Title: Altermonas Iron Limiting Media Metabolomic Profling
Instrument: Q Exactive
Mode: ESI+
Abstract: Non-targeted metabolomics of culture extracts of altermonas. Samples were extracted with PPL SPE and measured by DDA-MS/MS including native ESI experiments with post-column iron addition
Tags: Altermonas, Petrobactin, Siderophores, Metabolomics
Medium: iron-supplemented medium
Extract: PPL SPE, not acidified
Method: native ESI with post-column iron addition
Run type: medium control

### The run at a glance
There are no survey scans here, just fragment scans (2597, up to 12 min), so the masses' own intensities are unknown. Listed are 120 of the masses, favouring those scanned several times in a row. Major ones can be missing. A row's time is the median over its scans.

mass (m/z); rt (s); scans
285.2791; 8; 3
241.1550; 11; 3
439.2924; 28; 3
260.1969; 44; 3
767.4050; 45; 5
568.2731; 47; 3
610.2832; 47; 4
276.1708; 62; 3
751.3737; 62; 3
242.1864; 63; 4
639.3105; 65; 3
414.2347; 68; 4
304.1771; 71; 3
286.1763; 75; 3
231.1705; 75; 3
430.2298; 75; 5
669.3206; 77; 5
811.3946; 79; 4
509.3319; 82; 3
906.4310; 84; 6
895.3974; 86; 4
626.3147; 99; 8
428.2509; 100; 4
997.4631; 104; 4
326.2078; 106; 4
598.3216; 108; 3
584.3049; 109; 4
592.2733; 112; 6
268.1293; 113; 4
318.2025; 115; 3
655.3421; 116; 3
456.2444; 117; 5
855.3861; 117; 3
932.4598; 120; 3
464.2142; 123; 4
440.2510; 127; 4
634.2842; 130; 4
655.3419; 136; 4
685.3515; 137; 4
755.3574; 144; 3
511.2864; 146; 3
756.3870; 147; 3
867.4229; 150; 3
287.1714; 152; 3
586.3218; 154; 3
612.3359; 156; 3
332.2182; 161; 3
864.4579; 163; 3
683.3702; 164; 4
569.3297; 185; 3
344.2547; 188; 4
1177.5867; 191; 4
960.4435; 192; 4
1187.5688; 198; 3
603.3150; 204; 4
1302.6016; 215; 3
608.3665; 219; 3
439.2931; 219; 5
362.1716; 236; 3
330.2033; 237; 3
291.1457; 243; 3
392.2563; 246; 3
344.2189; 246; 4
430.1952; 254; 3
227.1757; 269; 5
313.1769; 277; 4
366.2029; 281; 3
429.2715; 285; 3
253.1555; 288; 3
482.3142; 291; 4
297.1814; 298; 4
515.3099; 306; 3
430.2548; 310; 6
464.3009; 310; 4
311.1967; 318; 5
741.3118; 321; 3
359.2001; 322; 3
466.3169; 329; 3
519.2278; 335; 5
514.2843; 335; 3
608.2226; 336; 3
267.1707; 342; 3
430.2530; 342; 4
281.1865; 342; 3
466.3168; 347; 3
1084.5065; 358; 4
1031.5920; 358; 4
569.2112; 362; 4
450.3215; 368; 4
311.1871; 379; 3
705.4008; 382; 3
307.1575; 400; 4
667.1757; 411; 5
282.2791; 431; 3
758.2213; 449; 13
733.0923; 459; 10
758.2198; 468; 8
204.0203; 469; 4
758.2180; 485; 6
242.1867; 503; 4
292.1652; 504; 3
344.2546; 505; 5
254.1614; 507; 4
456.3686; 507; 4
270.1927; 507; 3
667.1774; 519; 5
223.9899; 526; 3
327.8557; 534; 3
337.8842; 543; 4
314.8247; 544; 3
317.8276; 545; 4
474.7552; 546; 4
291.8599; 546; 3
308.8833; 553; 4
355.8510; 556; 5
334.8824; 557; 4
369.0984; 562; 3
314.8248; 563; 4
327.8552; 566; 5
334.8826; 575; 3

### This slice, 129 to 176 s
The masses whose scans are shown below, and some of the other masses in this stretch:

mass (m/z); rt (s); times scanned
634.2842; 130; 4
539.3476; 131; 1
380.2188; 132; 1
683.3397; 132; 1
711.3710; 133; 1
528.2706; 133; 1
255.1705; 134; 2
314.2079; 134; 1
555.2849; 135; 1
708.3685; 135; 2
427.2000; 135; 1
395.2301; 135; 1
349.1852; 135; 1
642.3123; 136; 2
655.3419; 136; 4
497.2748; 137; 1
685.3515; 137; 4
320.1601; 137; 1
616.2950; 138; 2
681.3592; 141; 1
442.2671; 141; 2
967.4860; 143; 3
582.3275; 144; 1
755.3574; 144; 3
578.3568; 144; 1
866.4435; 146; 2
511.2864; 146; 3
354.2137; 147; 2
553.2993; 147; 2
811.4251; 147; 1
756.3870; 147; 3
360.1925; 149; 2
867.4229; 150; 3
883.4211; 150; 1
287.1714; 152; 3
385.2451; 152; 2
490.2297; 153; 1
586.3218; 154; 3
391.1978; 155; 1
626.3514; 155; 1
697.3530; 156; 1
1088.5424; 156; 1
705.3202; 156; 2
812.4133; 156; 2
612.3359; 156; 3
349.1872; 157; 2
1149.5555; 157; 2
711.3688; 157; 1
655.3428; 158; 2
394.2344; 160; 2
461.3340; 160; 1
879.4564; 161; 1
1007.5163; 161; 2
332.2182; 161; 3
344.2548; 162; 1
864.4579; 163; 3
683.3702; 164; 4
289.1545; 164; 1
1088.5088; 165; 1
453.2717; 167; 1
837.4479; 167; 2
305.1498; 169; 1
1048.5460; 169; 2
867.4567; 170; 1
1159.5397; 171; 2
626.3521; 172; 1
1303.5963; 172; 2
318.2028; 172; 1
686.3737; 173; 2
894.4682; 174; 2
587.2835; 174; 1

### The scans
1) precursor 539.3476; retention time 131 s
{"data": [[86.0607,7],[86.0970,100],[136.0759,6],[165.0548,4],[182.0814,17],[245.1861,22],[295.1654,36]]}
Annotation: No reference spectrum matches. Formula candidates: C32H47N2O5+ 0.21. Low-mass fragments fit 136.0759 C8H10NO+, 86.0970 C5H12N+, 86.0607 C4H8NO+. Often a marker: 86.0970 (leucine or isoleucine immonium); isomers are possible.

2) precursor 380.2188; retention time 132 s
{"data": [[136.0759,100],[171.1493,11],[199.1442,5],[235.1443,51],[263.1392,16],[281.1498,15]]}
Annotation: [M+H]+ of C19H29N3O5; a weak lead is Tyr-Val-Val, CC(C)C(NC(=O)C(NC(=O)C(N)Cc1ccc(O)cc1)C(C)C)C(=O)O or something close to it.
Ranked candidates for C19H29N3O5 [M+H]+: Tyr-Val-Val, CC(C)C(NC(=O)C(NC(=O)C(N)Cc1ccc(O)cc1)C(C)C)C(=O)O: 43% | something else: 57%
Peak formulas, by exact mass: 281.1498 C14H21N2O4+ | 263.1392 C14H19N2O3+ | 235.1443 C13H19N2O2+ | 199.1442 C10H19N2O2+ | 171.1493 C9H19N2O+ | 136.0759 C8H10NO+

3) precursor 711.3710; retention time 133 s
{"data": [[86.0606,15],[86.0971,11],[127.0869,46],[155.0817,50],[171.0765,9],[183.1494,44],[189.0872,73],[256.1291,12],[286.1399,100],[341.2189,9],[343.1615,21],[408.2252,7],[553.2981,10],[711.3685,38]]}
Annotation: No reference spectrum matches. Formula: undetermined. Low-mass fragments fit 171.0765 C7H11N2O3+, 155.0817 C7H11N2O2+, 127.0869 C6H11N2O+, 86.0971 C5H12N+, 86.0606 C4H8NO+.

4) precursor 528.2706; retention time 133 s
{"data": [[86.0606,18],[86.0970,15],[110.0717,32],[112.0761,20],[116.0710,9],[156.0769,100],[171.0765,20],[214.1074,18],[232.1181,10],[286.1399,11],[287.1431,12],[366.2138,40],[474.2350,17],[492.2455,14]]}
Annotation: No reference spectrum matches. Formula candidates: C28H38N3O7+ 0.67. Top candidate: [M+H]+ of C28H37N3O7. If C28H38N3O7+: fragment formulas: 287.1431 C21H19O+, 286.1399 C12H20N3O5+, 232.1181 C10H18NO5+, 214.1074 C10H16NO4+, 171.0765 C7H11N2O3+, 156.0769 C6H10N3O2+, 116.0710 C5H10NO2+, 112.0761 C6H10NO+, 110.0717 C5H8N3+, 86.0970 C5H12N+, 86.0606 C4H8NO+.

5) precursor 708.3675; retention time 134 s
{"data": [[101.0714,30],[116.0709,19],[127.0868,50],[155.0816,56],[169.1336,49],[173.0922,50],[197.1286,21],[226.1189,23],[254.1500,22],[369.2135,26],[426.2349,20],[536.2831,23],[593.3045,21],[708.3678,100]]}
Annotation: C31H50N9O10+; most likely C31H49N9O10 as [M+H]+. No structure assigned.
Peak formulas, by exact mass: 708.3678 precursor | 593.3045 C26H41N8O8+ | 536.2831 C24H38N7O7+ | 254.1500 C12H20N3O3+ | 226.1189 C10H16N3O3+ | 197.1286 C10H17N2O2+ | 173.0922 C7H13N2O3+ | 169.1336 C9H17N2O+ | 155.0816 C7H11N2O2+ | 127.0868 C6H11N2O+ | 116.0709 C5H10NO2+ | 101.0714 C4H9N2O+

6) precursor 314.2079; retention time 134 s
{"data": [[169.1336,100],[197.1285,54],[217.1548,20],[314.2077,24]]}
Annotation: [M+H]+ of C15H27N3O4; a weak lead is Pro-Val-Val, CC(C)C(NC(=O)C(NC(=O)C1CCCN1)C(C)C)C(=O)O or something close to it.
Peak formulas, by exact mass: 314.2077 precursor | 217.1548 C10H21N2O3+ | 197.1285 C10H17N2O2+ | 169.1336 C9H17N2O+

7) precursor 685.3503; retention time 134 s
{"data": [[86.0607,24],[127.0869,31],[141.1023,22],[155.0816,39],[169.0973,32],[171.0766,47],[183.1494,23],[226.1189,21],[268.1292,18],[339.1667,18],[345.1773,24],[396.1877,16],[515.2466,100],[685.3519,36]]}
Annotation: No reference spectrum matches. Formula candidates: C28H53N4O15+ 0.15. Low-mass fragments fit 171.0766 C7H11N2O3+, 169.0973 C8H13N2O2+, 155.0816 C7H11N2O2+, 141.1023 C7H13N2O+, 127.0869 C6H11N2O+, 86.0607 C4H8NO+.

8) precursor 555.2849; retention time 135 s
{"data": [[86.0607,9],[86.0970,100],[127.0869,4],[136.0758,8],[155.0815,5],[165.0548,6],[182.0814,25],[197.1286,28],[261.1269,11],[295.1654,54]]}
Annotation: C26H43N4O7S+; most likely C26H42N4O7S as [M+H]+. No structure assigned.
Peak formulas, by exact mass: 295.1654 C15H23N2O4+ | 197.1286 C10H17N2O2+ | 182.0814 C9H12NO3+ | 165.0548 C9H9O3+ | 155.0815 C7H11N2O2+ | 136.0758 C8H10NO+ | 127.0869 C6H11N2O+ | 86.0970 C5H12N+ | 86.0607 C4H8NO+

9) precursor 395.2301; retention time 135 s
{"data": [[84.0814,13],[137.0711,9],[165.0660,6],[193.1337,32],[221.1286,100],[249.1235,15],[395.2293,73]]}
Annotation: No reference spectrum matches. Formula candidates: C19H31N4O5+ 0.40. Low-mass fragments fit 137.0711 C7H9N2O+, 84.0814 C5H10N+.

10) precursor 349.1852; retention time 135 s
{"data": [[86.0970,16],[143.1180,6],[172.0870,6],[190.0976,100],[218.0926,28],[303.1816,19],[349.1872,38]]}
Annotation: Best ion formula, uncertain: C17H25N4O4+. Class: Carboxylic acids and derivatives.
Peak formulas, by exact mass: 349.1872 precursor | 303.1816 C16H23N4O2+ | 218.0926 C11H12N3O2+ | 190.0976 C10H12N3O+ | 172.0870 C10H10N3+ | 143.1180 C7H15N2O+ | 86.0970 C5H12N+

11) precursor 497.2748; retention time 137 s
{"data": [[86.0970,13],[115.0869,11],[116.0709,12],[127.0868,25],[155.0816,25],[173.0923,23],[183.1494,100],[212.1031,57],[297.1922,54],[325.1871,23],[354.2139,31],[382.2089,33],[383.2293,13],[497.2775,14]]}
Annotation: Best ion formula, uncertain: C22H37N6O7+. Another ion of the same compound would help confirm this.
Peak formulas, by exact mass: 497.2775 precursor | 383.2293 C18H31N4O5+ | 382.2089 C17H28N5O5+ | 354.2139 C16H28N5O4+ | 325.1871 C15H25N4O4+ | 212.1031 C9H14N3O3+ | 183.1494 C10H19N2O+ | 173.0923 C7H13N2O3+ | 155.0816 C7H11N2O2+ | 127.0868 C6H11N2O+ | 116.0709 C5H10NO2+ | 115.0869 C5H11N2O+ | 86.0970 C5H12N+

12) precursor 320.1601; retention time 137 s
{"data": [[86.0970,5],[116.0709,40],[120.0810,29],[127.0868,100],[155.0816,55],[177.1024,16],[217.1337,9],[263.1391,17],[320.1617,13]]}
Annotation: Likely Gly-Pro-Phe, NCC(=O)N1CCCC1C(=O)NC(Cc1ccccc1)C(=O)O or a close isomer (C16H21N3O4, [M+H]+).
Peak formulas, by exact mass: 320.1617 precursor | 263.1391 C14H19N2O3+ | 217.1337 C13H17N2O+ | 177.1024 C10H13N2O+ | 155.0816 C7H11N2O2+ | 127.0868 C6H11N2O+ | 120.0810 C8H10N+ | 116.0709 C5H10NO2+ | 86.0970 C5H12N+

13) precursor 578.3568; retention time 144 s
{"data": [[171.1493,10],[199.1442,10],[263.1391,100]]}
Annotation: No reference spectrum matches. Formula candidates: C29H48N5O7+ 0.13. Low-mass fragments fit 171.1493 C9H19N2O+.

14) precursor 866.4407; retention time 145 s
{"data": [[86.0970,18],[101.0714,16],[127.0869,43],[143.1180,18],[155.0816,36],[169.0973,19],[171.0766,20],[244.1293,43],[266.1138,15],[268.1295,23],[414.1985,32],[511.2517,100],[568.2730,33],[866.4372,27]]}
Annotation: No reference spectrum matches. Formula: undetermined. Low-mass fragments fit 171.0766 C7H11N2O3+, 169.0973 C8H13N2O2+, 155.0816 C7H11N2O2+, 143.1180 C7H15N2O+, 127.0869 C6H11N2O+, 101.0714 C4H9N2O+, 86.0970 C5H12N+. Often a marker: 86.0970 (leucine or isoleucine immonium); isomers are possible.

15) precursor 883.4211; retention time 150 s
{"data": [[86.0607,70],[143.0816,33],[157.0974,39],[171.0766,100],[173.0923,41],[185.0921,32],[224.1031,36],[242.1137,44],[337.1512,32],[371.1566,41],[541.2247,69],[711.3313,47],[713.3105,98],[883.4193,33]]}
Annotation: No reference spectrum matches. Formula: undetermined. Low-mass fragments fit 173.0923 C7H13N2O3+, 171.0766 C7H11N2O3+, 157.0974 C7H13N2O2+, 143.0816 C6H11N2O2+, 86.0607 C4H8NO+.

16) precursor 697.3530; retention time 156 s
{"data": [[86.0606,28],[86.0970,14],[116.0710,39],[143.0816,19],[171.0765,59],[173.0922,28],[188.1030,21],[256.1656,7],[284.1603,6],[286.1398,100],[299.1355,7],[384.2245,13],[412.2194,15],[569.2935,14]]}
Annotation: [M+H]+ of C30H48N8O11; a weak lead is CC(C)CC(NC(=O)CNC(=O)C1CC(O)CN1C(=O)C(C)NC(=O)CN)C(=O)N1CC(O)CC1C(=O)NCC(=O)N1CCCC1C(=O)O or something close to it.
Ranked candidates for C30H48N8O11 [M+H]+: CC(C)CC(NC(=O)CNC(=O)C1CC(O)CN1C(=O)C(C)NC(=O)CN)C(=O)N1CC(O)CC1C(=O)NCC(=O)N1CCCC1C(=O)O: 11% | something else: 89%
Peak formulas, by exact mass: 569.2935 C25H41N6O9+ | 286.1398 C12H20N3O5+ | 284.1603 C13H22N3O4+ | 256.1656 C12H22N3O3+ | 188.1030 C7H14N3O3+ | 173.0922 C7H13N2O3+ | 171.0765 C7H11N2O3+ | 143.0816 C6H11N2O2+ | 116.0710 C5H10NO2+ | 86.0970 C5H12N+ | 86.0606 C4H8NO+

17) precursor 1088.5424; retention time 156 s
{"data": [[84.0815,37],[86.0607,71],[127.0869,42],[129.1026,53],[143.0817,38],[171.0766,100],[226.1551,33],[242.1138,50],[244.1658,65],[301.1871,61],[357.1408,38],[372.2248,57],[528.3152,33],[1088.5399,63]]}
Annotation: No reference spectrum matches. Formula: undetermined. Low-mass fragments fit 171.0766 C7H11N2O3+, 143.0817 C6H11N2O2+, 129.1026 C6H13N2O+, 127.0869 C6H11N2O+, 86.0607 C4H8NO+, 84.0815 C5H10N+. Often a marker: 84.0815 (lysine or pipecolate immonium); isomers are possible.

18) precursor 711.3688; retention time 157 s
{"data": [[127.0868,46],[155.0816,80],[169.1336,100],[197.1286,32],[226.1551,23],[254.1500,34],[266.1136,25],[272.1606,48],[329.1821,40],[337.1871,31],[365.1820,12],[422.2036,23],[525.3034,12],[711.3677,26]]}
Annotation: C31H51N8O11+; most likely C31H50N8O11 as [M+H]+. No structure assigned.
Peak formulas, by exact mass: 711.3677 precursor | 272.1606 C12H22N3O4+ | 266.1136 C12H16N3O4+ | 254.1500 C12H20N3O3+ | 226.1551 C11H20N3O2+ | 197.1286 C10H17N2O2+ | 169.1336 C9H17N2O+ | 155.0816 C7H11N2O2+ | 127.0868 C6H11N2O+

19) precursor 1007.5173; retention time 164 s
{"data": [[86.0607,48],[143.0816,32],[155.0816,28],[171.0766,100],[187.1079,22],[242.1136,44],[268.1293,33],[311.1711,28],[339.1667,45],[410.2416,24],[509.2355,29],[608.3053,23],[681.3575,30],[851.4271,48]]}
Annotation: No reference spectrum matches. Formula: undetermined. Low-mass fragments fit 171.0766 C7H11N2O3+, 155.0816 C7H11N2O2+, 143.0816 C6H11N2O2+, 86.0607 C4H8NO+.

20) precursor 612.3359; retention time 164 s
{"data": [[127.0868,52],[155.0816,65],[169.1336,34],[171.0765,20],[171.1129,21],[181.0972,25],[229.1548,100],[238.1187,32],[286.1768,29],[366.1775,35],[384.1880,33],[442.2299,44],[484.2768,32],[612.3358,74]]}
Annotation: C27H46N7O9+; most likely C27H45N7O9 as [M+H]+. No structure assigned. This scan alone may not settle the call.
Peak formulas, by exact mass: 612.3358 precursor | 484.2768 C22H38N5O7+ | 442.2299 C19H32N5O7+ | 384.1880 C16H26N5O6+ | 238.1187 C11H16N3O3+ | 229.1548 C11H21N2O3+ | 181.0972 C9H13N2O2+ | 171.1129 C8H15N2O2+ | 171.0765 C7H11N2O3+ | 169.1336 C9H17N2O+ | 155.0816 C7H11N2O2+ | 127.0868 C6H11N2O+

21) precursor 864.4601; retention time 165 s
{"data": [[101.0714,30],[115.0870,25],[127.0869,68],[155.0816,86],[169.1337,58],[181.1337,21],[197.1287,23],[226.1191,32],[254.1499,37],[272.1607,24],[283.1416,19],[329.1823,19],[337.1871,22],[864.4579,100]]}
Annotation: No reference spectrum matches. Formula: undetermined. Low-mass fragments fit 169.1337 C9H17N2O+, 155.0816 C7H11N2O2+, 127.0869 C6H11N2O+, 115.0870 C5H11N2O+, 101.0714 C4H9N2O+.

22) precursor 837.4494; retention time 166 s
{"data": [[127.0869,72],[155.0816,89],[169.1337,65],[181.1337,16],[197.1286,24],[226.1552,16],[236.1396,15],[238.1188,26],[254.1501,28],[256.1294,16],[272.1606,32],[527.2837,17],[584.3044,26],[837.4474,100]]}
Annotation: Best ion formula, uncertain: C42H61N8O10+. Another ion of the same compound would help confirm this.
Peak formulas, by exact mass: 837.4474 precursor | 584.3044 C25H42N7O9+ | 272.1606 C12H22N3O4+ | 256.1294 C11H18N3O4+ | 254.1501 C12H20N3O3+ | 238.1188 C11H16N3O3+ | 236.1396 C12H18N3O2+ | 226.1552 C11H20N3O2+ | 197.1286 C10H17N2O2+ | 181.1337 C10H17N2O+ | 169.1337 C9H17N2O+ | 155.0816 C7H11N2O2+ | 127.0869 C6H11N2O+

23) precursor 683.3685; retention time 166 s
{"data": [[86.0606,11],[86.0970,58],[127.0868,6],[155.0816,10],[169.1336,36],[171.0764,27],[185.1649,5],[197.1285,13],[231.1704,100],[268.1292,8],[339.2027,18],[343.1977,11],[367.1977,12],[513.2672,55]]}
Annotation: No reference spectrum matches. Formula: undetermined. Low-mass fragments fit 171.0764 C7H11N2O3+, 169.1336 C9H17N2O+, 155.0816 C7H11N2O2+, 127.0868 C6H11N2O+, 86.0970 C5H12N+, 86.0606 C4H8NO+. Often a marker: 86.0970 (leucine or isoleucine immonium); isomers are possible.

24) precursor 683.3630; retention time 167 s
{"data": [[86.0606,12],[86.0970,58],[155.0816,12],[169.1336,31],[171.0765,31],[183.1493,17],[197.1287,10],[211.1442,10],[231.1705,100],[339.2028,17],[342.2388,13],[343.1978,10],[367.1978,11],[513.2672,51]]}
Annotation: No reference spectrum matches. Formula: undetermined. Low-mass fragments fit 171.0765 C7H11N2O3+, 169.1336 C9H17N2O+, 155.0816 C7H11N2O2+, 86.0970 C5H12N+, 86.0606 C4H8NO+. Often a marker: 86.0970 (leucine or isoleucine immonium); isomers are possible.

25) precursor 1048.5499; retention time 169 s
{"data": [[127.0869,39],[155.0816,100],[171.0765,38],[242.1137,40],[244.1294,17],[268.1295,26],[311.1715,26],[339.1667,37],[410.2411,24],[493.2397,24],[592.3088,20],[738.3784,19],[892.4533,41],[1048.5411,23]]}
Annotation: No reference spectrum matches. Formula: undetermined. Low-mass fragments fit 171.0765 C7H11N2O3+, 155.0816 C7H11N2O2+, 127.0869 C6H11N2O+.

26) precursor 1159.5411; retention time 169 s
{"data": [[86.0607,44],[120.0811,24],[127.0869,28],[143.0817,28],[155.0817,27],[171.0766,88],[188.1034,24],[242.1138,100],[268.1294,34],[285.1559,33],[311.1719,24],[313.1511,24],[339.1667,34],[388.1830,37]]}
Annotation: Best ion formula, uncertain: C50H75N14O18+.
Peak formulas, by exact mass: 268.1294 C12H18N3O4+ | 242.1138 C10H16N3O4+ | 188.1034 C7H14N3O3+ | 171.0766 C7H11N2O3+ | 155.0817 C7H11N2O2+ | 143.0817 C6H11N2O2+ | 127.0869 C6H11N2O+ | 120.0811 C8H10N+ | 86.0607 C4H8NO+

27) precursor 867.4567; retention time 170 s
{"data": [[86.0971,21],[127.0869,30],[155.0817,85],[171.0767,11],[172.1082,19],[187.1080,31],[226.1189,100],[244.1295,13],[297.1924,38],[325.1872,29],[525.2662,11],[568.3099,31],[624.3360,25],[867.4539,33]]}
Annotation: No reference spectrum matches. Formula: undetermined. Low-mass fragments fit 172.1082 C7H14N3O2+, 171.0767 C7H11N2O3+, 155.0817 C7H11N2O2+, 127.0869 C6H11N2O+, 86.0971 C5H12N+. Often a marker: 86.0971 (leucine or isoleucine immonium); isomers are possible.

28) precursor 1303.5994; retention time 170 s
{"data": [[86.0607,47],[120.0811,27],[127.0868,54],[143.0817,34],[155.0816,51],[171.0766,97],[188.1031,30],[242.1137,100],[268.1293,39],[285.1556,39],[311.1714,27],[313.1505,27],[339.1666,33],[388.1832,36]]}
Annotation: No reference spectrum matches. Formula: undetermined. Low-mass fragments fit 171.0766 C7H11N2O3+, 155.0816 C7H11N2O2+, 143.0817 C6H11N2O2+, 127.0868 C6H11N2O+, 120.0811 C8H10N+, 86.0607 C4H8NO+. Often a marker: 120.0811 (phenylalanine immonium); isomers are possible.

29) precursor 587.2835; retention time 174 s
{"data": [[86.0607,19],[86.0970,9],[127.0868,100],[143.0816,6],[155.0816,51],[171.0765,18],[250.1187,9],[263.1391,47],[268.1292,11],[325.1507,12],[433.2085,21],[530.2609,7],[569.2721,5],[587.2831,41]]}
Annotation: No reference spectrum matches. Formula: undetermined. Low-mass fragments fit 171.0765 C7H11N2O3+, 155.0816 C7H11N2O2+, 143.0816 C6H11N2O2+, 127.0868 C6H11N2O+, 86.0970 C5H12N+, 86.0607 C4H8NO+.

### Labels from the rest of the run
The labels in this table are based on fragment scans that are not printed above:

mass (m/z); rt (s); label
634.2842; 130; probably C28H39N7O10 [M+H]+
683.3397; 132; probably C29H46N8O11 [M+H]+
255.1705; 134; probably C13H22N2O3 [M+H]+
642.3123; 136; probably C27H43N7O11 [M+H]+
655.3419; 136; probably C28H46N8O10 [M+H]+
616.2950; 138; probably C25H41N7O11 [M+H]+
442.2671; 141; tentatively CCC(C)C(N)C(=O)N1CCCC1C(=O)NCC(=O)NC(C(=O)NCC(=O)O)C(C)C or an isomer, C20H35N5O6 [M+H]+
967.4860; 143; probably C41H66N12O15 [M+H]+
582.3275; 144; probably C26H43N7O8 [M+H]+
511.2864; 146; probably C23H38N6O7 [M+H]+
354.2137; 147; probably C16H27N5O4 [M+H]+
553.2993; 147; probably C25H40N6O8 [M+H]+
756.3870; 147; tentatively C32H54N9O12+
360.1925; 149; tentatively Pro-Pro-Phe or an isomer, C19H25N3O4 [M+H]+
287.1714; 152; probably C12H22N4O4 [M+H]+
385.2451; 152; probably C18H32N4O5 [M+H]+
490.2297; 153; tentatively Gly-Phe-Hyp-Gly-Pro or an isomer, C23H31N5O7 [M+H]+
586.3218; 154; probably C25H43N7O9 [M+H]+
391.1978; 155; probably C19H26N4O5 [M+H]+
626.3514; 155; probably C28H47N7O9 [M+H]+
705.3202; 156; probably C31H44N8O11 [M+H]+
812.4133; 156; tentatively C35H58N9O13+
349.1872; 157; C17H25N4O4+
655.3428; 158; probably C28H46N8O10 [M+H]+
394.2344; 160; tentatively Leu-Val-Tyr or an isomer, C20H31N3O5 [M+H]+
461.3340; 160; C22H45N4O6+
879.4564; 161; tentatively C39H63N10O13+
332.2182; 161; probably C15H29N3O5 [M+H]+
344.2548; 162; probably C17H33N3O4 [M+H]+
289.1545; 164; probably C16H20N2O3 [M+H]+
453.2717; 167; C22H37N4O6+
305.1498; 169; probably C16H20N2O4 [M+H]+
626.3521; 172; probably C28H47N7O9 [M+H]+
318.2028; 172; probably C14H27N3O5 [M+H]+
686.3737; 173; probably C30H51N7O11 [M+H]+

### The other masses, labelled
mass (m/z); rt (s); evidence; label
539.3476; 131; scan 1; unknown
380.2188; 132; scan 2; tentatively Tyr-Val-Val or an isomer, C19H29N3O5 [M+H]+
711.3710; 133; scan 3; unknown
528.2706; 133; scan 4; unknown
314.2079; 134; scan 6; tentatively Pro-Val-Val or an isomer, C15H27N3O4 [M+H]+
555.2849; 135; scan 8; probably C26H42N4O7S [M+H]+
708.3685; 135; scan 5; probably C31H49N9O10 [M+H]+
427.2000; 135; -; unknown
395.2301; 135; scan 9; unknown
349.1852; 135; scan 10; tentatively C17H25N4O4+
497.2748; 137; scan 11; tentatively C22H37N6O7+
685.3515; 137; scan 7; unknown
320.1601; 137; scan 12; likely Gly-Pro-Phe or an isomer, C16H21N3O4 [M+H]+
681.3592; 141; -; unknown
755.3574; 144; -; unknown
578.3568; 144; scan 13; unknown
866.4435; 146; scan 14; unknown
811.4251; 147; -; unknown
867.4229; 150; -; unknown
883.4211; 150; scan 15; unknown
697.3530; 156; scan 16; tentatively CC(C)CC(NC(=O)CNC(=O)C1CC(O)CN1C(=O)C(C)NC(=O)CN)C(=O)N1CC(O)CC1C(=O)NCC(=O)N1CCCC1C(=O)O or an isomer, C30H48N8O11 [M+H]+
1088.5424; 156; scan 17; unknown
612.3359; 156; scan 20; probably C27H45N7O9 [M+H]+
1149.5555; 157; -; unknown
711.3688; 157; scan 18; probably C31H50N8O11 [M+H]+
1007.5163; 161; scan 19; unknown
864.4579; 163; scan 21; unknown
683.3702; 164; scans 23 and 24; unknown
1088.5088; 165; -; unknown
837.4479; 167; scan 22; tentatively C42H61N8O10+
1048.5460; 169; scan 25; unknown
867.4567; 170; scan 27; unknown
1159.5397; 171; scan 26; tentatively C50H75N14O18+
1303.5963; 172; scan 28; unknown
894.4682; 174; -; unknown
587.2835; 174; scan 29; unknown